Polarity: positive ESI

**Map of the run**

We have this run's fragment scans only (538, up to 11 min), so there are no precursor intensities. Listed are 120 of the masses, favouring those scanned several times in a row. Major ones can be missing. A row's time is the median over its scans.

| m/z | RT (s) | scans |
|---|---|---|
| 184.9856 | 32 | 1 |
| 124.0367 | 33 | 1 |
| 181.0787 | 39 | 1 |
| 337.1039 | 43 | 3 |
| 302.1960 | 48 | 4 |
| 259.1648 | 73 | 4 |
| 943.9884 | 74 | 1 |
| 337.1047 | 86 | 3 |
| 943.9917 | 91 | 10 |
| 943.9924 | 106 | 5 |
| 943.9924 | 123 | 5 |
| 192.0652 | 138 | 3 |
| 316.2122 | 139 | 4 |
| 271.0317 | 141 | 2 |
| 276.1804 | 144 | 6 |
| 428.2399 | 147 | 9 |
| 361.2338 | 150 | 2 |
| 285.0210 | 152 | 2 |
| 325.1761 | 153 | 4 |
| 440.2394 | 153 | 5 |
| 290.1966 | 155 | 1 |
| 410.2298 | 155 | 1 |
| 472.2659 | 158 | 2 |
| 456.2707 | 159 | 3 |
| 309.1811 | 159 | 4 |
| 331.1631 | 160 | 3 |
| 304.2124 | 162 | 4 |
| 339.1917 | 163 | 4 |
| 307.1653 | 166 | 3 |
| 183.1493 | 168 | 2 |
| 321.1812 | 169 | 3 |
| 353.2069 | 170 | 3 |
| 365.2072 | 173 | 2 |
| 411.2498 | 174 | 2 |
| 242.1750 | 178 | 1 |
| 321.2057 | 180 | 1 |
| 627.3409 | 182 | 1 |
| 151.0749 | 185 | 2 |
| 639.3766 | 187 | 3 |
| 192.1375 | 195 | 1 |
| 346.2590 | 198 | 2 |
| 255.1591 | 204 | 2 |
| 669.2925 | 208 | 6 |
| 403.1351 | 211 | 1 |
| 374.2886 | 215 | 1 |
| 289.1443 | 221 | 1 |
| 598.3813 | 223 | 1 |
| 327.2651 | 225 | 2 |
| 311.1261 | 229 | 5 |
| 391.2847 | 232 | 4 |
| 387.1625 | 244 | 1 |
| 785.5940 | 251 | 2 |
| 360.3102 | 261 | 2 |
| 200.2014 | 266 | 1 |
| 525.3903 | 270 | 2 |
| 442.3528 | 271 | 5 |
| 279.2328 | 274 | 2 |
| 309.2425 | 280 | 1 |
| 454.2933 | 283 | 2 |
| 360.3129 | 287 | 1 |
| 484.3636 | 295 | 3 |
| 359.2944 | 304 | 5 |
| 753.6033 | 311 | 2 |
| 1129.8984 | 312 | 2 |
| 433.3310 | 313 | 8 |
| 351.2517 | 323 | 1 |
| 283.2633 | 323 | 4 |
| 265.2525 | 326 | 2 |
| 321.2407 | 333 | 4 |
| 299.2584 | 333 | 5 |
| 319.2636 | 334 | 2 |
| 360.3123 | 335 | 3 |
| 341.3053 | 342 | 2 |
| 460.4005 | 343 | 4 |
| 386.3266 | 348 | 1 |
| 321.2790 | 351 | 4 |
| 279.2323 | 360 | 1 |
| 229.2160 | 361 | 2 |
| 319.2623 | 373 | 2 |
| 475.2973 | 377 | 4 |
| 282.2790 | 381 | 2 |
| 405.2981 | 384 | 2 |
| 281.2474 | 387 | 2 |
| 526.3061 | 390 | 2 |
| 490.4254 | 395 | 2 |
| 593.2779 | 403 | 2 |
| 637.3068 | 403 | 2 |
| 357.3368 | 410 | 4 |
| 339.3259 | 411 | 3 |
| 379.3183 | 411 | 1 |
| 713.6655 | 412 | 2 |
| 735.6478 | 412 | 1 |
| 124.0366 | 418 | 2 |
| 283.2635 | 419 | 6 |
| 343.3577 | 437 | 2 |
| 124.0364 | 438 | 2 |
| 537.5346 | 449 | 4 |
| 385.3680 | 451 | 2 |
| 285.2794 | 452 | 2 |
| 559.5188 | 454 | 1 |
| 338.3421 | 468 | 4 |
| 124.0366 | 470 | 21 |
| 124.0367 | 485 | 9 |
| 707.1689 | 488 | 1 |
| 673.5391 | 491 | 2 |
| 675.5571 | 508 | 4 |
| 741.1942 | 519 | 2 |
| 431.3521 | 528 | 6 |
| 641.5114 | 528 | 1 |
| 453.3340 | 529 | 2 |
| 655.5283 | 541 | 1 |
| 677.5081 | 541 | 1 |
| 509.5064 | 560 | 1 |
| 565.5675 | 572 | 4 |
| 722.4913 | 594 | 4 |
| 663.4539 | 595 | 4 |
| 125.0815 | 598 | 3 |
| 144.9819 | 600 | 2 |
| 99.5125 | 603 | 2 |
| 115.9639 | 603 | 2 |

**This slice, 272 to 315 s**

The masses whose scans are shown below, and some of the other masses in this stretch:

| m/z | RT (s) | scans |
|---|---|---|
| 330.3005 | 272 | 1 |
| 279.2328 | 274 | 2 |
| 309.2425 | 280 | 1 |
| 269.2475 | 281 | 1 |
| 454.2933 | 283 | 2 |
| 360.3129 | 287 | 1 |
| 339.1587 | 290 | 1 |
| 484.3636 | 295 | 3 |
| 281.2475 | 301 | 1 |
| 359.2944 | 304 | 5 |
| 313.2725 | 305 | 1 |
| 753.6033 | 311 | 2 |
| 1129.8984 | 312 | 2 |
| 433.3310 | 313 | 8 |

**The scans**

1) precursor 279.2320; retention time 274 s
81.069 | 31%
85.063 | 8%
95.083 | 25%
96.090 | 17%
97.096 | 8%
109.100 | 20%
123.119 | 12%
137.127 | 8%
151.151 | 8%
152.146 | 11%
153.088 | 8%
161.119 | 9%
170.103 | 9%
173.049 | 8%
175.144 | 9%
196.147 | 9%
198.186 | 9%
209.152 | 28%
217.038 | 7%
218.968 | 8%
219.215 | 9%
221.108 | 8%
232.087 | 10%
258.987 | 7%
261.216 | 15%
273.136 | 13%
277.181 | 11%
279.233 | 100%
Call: The ion is C18H31O2+.

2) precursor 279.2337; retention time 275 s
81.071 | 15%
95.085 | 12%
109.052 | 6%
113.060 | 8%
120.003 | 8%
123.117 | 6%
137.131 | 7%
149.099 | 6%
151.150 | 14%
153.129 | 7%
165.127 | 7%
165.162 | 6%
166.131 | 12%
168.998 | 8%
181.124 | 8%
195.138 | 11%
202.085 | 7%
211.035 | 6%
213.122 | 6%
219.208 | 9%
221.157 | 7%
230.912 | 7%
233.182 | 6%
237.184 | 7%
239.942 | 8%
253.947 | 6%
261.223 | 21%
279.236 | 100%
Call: Mass differences fit H2O to 261.223. By mass alone: 113.060 C6H9O2+, 81.071 C6H9+.

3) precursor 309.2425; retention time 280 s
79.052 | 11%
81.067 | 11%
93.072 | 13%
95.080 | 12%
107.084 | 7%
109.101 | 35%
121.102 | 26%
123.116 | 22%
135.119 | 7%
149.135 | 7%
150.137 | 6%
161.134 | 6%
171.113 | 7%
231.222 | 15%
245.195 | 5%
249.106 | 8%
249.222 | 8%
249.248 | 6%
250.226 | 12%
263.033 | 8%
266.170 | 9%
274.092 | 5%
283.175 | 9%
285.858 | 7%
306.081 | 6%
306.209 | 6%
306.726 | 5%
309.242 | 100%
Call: The ion is C19H33O3+.

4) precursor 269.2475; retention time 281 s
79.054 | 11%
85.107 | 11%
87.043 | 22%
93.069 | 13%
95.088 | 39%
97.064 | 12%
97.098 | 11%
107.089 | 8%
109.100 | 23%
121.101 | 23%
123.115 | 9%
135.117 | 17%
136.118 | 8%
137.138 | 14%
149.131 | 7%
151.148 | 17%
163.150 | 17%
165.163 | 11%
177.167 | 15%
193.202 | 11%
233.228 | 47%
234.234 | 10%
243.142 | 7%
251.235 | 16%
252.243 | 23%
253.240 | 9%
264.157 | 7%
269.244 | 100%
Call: By mass alone: 165.163 C12H21+, 151.148 C11H19+, 109.100 C8H13+, 87.043 C4H7O2+.

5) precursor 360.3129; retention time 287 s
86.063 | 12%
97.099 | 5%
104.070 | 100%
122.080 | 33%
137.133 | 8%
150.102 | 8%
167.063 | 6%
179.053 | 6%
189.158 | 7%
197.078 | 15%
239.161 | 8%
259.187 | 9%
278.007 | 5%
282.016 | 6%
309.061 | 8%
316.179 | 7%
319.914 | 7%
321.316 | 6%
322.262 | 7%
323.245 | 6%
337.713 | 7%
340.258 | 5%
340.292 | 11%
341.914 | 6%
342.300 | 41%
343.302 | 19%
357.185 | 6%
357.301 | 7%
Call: Mass differences fit H2O to 342.300. By mass alone: 137.133 C10H17+, 104.070 C4H10NO2+.

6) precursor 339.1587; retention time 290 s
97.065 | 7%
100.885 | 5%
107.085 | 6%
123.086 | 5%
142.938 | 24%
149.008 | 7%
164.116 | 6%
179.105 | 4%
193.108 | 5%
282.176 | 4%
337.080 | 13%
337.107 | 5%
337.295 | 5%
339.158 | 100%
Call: By mass alone: 107.085 C8H11+, 97.065 C6H9O+.

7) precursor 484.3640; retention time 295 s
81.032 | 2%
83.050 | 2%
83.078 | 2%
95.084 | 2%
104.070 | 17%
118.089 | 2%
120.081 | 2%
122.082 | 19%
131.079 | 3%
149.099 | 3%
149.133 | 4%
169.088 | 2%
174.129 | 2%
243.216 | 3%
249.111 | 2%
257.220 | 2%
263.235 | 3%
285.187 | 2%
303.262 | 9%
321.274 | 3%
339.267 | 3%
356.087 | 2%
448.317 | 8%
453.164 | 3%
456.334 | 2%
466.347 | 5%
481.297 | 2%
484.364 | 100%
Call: Best ion formula, uncertain: C27H50NO6+. (p = 0.63).
Annotated peaks:
  104.070 = C4H10NO2+
  120.081 = C8H10N+
  122.082 = C4H12NO3+
  149.133 = C11H17+
  169.088 = C12H11N+•
  174.129 = C12H16N+
  249.111 = C14H17O4+
  263.235 = C18H31O+
  339.267 = C24H35O+
  448.317 = C27H44O5+•
  456.334 = C25H46NO6+
  484.364 = C27H50NO6+ precursor

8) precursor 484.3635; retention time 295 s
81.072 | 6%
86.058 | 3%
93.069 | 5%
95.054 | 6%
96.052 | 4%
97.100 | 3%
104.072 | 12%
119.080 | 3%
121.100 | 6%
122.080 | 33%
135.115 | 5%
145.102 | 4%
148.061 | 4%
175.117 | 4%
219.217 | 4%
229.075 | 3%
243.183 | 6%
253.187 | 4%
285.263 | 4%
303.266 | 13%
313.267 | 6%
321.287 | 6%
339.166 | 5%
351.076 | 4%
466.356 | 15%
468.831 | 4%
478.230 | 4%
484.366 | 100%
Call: Best ion formula, uncertain: C27H50NO6+. This scan alone may not settle the call.

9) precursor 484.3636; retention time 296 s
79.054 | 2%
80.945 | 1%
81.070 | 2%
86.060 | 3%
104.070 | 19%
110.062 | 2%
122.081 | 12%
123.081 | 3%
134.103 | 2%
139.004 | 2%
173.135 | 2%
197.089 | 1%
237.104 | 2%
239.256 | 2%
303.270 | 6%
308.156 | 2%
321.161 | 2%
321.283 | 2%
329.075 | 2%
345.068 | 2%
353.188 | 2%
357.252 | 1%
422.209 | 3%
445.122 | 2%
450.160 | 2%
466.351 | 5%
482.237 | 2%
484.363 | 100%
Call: Best ion formula, uncertain: C27H50NO6+. (p = 0.79).
Annotated peaks:
  79.054 = C6H7+
  81.070 = C6H9+
  86.060 = C4H8NO+
  104.070 = C4H10NO2+
  122.081 = C4H12NO3+
  123.081 = C8H11O+
  303.270 = C21H35O+
  466.351 = C27H48NO5+
  484.363 = C27H50NO6+ precursor

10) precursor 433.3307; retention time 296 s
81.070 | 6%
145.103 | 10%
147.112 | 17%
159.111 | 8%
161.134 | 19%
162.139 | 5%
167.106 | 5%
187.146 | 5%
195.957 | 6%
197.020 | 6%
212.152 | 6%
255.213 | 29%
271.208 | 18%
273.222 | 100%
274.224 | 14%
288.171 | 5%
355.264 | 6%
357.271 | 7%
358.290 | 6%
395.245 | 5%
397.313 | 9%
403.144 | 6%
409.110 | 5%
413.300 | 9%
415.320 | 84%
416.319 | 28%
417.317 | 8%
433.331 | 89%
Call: Likely formula C27H44O4 ([M+H]+, ion C27H45O4+). (p = 0.79).
Structure candidates for C27H44O4 [M+H]+, most likely first:
  CC1COC(C2(O)OC3CC4C5CCC6CC(O)CCC6(C)C5CCC4(C)C3C2C)C1, p=0.21
  CC1COC2(OC3CC4C5CCC6CC(O)CCC6(C)C5CCC4(C)C3C2C)C1CO, p=0.08
  CC1COC2(OC3CC4C5CCC6CC(O)CCC6(C)C5CCC4(C)C3C2C)C(O)C1, p=0.06
  not listed, p=0.65
Annotated peaks:
  81.070 = C6H9+
  167.106 = C10H15O2+
  273.222 = C19H29O+
  355.264 = C24H35O2+
  415.320 = C27H43O3+
  433.331 = C27H45O4+ precursor

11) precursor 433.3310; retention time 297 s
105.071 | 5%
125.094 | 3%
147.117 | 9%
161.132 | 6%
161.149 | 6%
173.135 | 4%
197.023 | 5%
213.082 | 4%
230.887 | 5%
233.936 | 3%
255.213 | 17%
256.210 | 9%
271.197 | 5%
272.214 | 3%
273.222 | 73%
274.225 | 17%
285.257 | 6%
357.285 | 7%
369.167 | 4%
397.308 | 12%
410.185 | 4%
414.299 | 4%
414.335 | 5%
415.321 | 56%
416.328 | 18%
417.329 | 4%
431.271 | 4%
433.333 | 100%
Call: Likely formula C27H44O4 ([M+H]+, ion C27H45O4+). (p = 0.78).
Structure candidates for C27H44O4 [M+H]+, most likely first:
  CC1COC(C2(O)OC3CC4C5CCC6CC(O)CCC6(C)C5CCC4(C)C3C2C)C1, p=0.22
  CC1COC2(OC3CC4C5CCC6CC(O)CCC6(C)C5CCC4(C)C3C2C)C(O)C1, p=0.06
  CC1COC2(OC3CC4C5CCC6CC(O)CCC6(C)C5CCC4(C)C3C2C)C1CO, p=0.05
  Barbourgenin, CC1C2C(CC3C4CCC5CC(O)CCC5(C)C4CCC32C)OC12CCC(CO)CO2, p=0.03
  not listed, p=0.64
Annotated peaks:
  105.071 = C8H9+
  147.117 = C11H15+
  161.132 = C12H17+
  273.222 = C19H29O+
  285.257 = C21H33+
  397.308 = C27H41O2+
  415.321 = C27H43O3+
  416.328 = C27H44O3+•
  433.333 = C27H45O4+ precursor

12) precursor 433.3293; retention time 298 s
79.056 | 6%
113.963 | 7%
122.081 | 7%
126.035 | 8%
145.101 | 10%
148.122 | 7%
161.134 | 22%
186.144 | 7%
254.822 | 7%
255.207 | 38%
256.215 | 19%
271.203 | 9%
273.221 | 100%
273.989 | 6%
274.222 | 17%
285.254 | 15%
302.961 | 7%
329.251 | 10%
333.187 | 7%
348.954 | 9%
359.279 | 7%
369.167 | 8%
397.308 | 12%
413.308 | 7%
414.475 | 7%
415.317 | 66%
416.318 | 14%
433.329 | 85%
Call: The ion is C27H45O4+. This scan alone may not settle the call.

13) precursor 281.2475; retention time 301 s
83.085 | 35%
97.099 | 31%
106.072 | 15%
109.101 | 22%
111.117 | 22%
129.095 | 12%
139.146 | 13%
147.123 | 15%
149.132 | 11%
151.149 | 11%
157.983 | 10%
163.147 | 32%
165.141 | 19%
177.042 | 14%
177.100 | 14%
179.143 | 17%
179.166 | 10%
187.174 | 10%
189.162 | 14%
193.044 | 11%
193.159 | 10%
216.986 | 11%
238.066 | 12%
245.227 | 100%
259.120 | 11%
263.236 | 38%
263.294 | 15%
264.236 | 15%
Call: The ion is C18H33O2+. (p = 0.99).
Annotated peaks:
  83.085 = C6H11+
  109.101 = C8H13+
  111.117 = C8H15+
  149.132 = C11H17+
  163.147 = C12H19+
  179.143 = C12H19O+
  193.159 = C13H21O+
  245.227 = C18H29+
  263.236 = C18H31O+

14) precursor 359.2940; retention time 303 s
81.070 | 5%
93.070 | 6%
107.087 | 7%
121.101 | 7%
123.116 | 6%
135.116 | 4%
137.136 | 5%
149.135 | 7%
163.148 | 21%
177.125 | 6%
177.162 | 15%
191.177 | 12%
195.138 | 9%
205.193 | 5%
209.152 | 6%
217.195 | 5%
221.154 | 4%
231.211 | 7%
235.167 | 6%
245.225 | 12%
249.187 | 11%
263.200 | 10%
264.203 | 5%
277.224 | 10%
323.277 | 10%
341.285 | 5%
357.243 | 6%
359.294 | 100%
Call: The ion is C24H39O2+. This scan alone may not settle the call.

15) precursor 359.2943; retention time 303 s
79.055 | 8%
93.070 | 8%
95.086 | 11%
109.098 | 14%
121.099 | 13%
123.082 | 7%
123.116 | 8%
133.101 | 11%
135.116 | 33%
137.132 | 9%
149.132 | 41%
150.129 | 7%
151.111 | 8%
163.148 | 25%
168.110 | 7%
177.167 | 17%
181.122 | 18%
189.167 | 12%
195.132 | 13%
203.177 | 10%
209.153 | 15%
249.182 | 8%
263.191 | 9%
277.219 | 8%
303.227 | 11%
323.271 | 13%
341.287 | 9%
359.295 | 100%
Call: The ion is C24H39O2+.

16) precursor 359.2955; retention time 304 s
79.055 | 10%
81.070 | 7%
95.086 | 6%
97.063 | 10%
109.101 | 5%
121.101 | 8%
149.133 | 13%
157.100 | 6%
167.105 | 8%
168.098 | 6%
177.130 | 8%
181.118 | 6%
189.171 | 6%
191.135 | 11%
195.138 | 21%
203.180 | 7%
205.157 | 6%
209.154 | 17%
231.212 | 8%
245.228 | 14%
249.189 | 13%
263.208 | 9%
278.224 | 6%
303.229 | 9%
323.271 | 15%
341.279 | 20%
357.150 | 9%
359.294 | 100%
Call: The ion is C24H39O2+.

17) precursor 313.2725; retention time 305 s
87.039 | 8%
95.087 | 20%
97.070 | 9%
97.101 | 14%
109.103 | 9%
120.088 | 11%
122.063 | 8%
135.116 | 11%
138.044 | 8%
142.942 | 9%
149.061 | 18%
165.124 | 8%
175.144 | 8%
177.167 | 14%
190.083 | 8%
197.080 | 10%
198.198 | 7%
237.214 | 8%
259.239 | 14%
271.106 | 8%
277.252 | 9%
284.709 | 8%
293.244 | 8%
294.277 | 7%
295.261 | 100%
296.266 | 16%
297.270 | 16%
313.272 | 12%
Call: Best ion formula, uncertain: C19H37O3+. (p = 0.76).
Annotated peaks:
  97.101 = C7H13+
  135.116 = C10H15+
  277.252 = C19H33O+
  295.261 = C19H35O2+
  313.272 = C19H37O3+ precursor

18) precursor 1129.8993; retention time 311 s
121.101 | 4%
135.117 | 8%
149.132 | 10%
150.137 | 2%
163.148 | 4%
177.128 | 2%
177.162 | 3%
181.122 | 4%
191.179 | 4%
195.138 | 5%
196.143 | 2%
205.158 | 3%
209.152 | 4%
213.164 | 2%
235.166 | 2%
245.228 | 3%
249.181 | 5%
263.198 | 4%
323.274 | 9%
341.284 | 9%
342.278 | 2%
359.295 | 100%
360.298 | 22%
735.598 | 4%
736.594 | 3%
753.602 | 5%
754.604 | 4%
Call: By mass alone: 149.132 C11H17+, 135.117 C10H15+.

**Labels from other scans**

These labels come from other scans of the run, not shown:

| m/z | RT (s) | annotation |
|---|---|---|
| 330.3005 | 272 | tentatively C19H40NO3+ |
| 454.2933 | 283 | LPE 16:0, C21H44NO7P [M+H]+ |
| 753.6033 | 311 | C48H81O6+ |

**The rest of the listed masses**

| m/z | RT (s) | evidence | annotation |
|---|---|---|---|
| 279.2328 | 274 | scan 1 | probably C18H31O2+ |
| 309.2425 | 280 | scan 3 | probably C19H33O3+ |
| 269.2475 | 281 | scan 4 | not assigned |
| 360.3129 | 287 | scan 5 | not assigned |
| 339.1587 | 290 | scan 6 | not assigned |
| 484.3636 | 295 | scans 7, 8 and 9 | tentatively C27H50NO6+ |
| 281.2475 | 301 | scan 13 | C18H33O2+ |
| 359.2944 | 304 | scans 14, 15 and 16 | probably C24H39O2+ |
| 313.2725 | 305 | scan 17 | tentatively C19H37O3+ |
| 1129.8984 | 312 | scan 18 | not assigned |
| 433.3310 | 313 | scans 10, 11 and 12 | probably C27H44O4 [M+H]+ |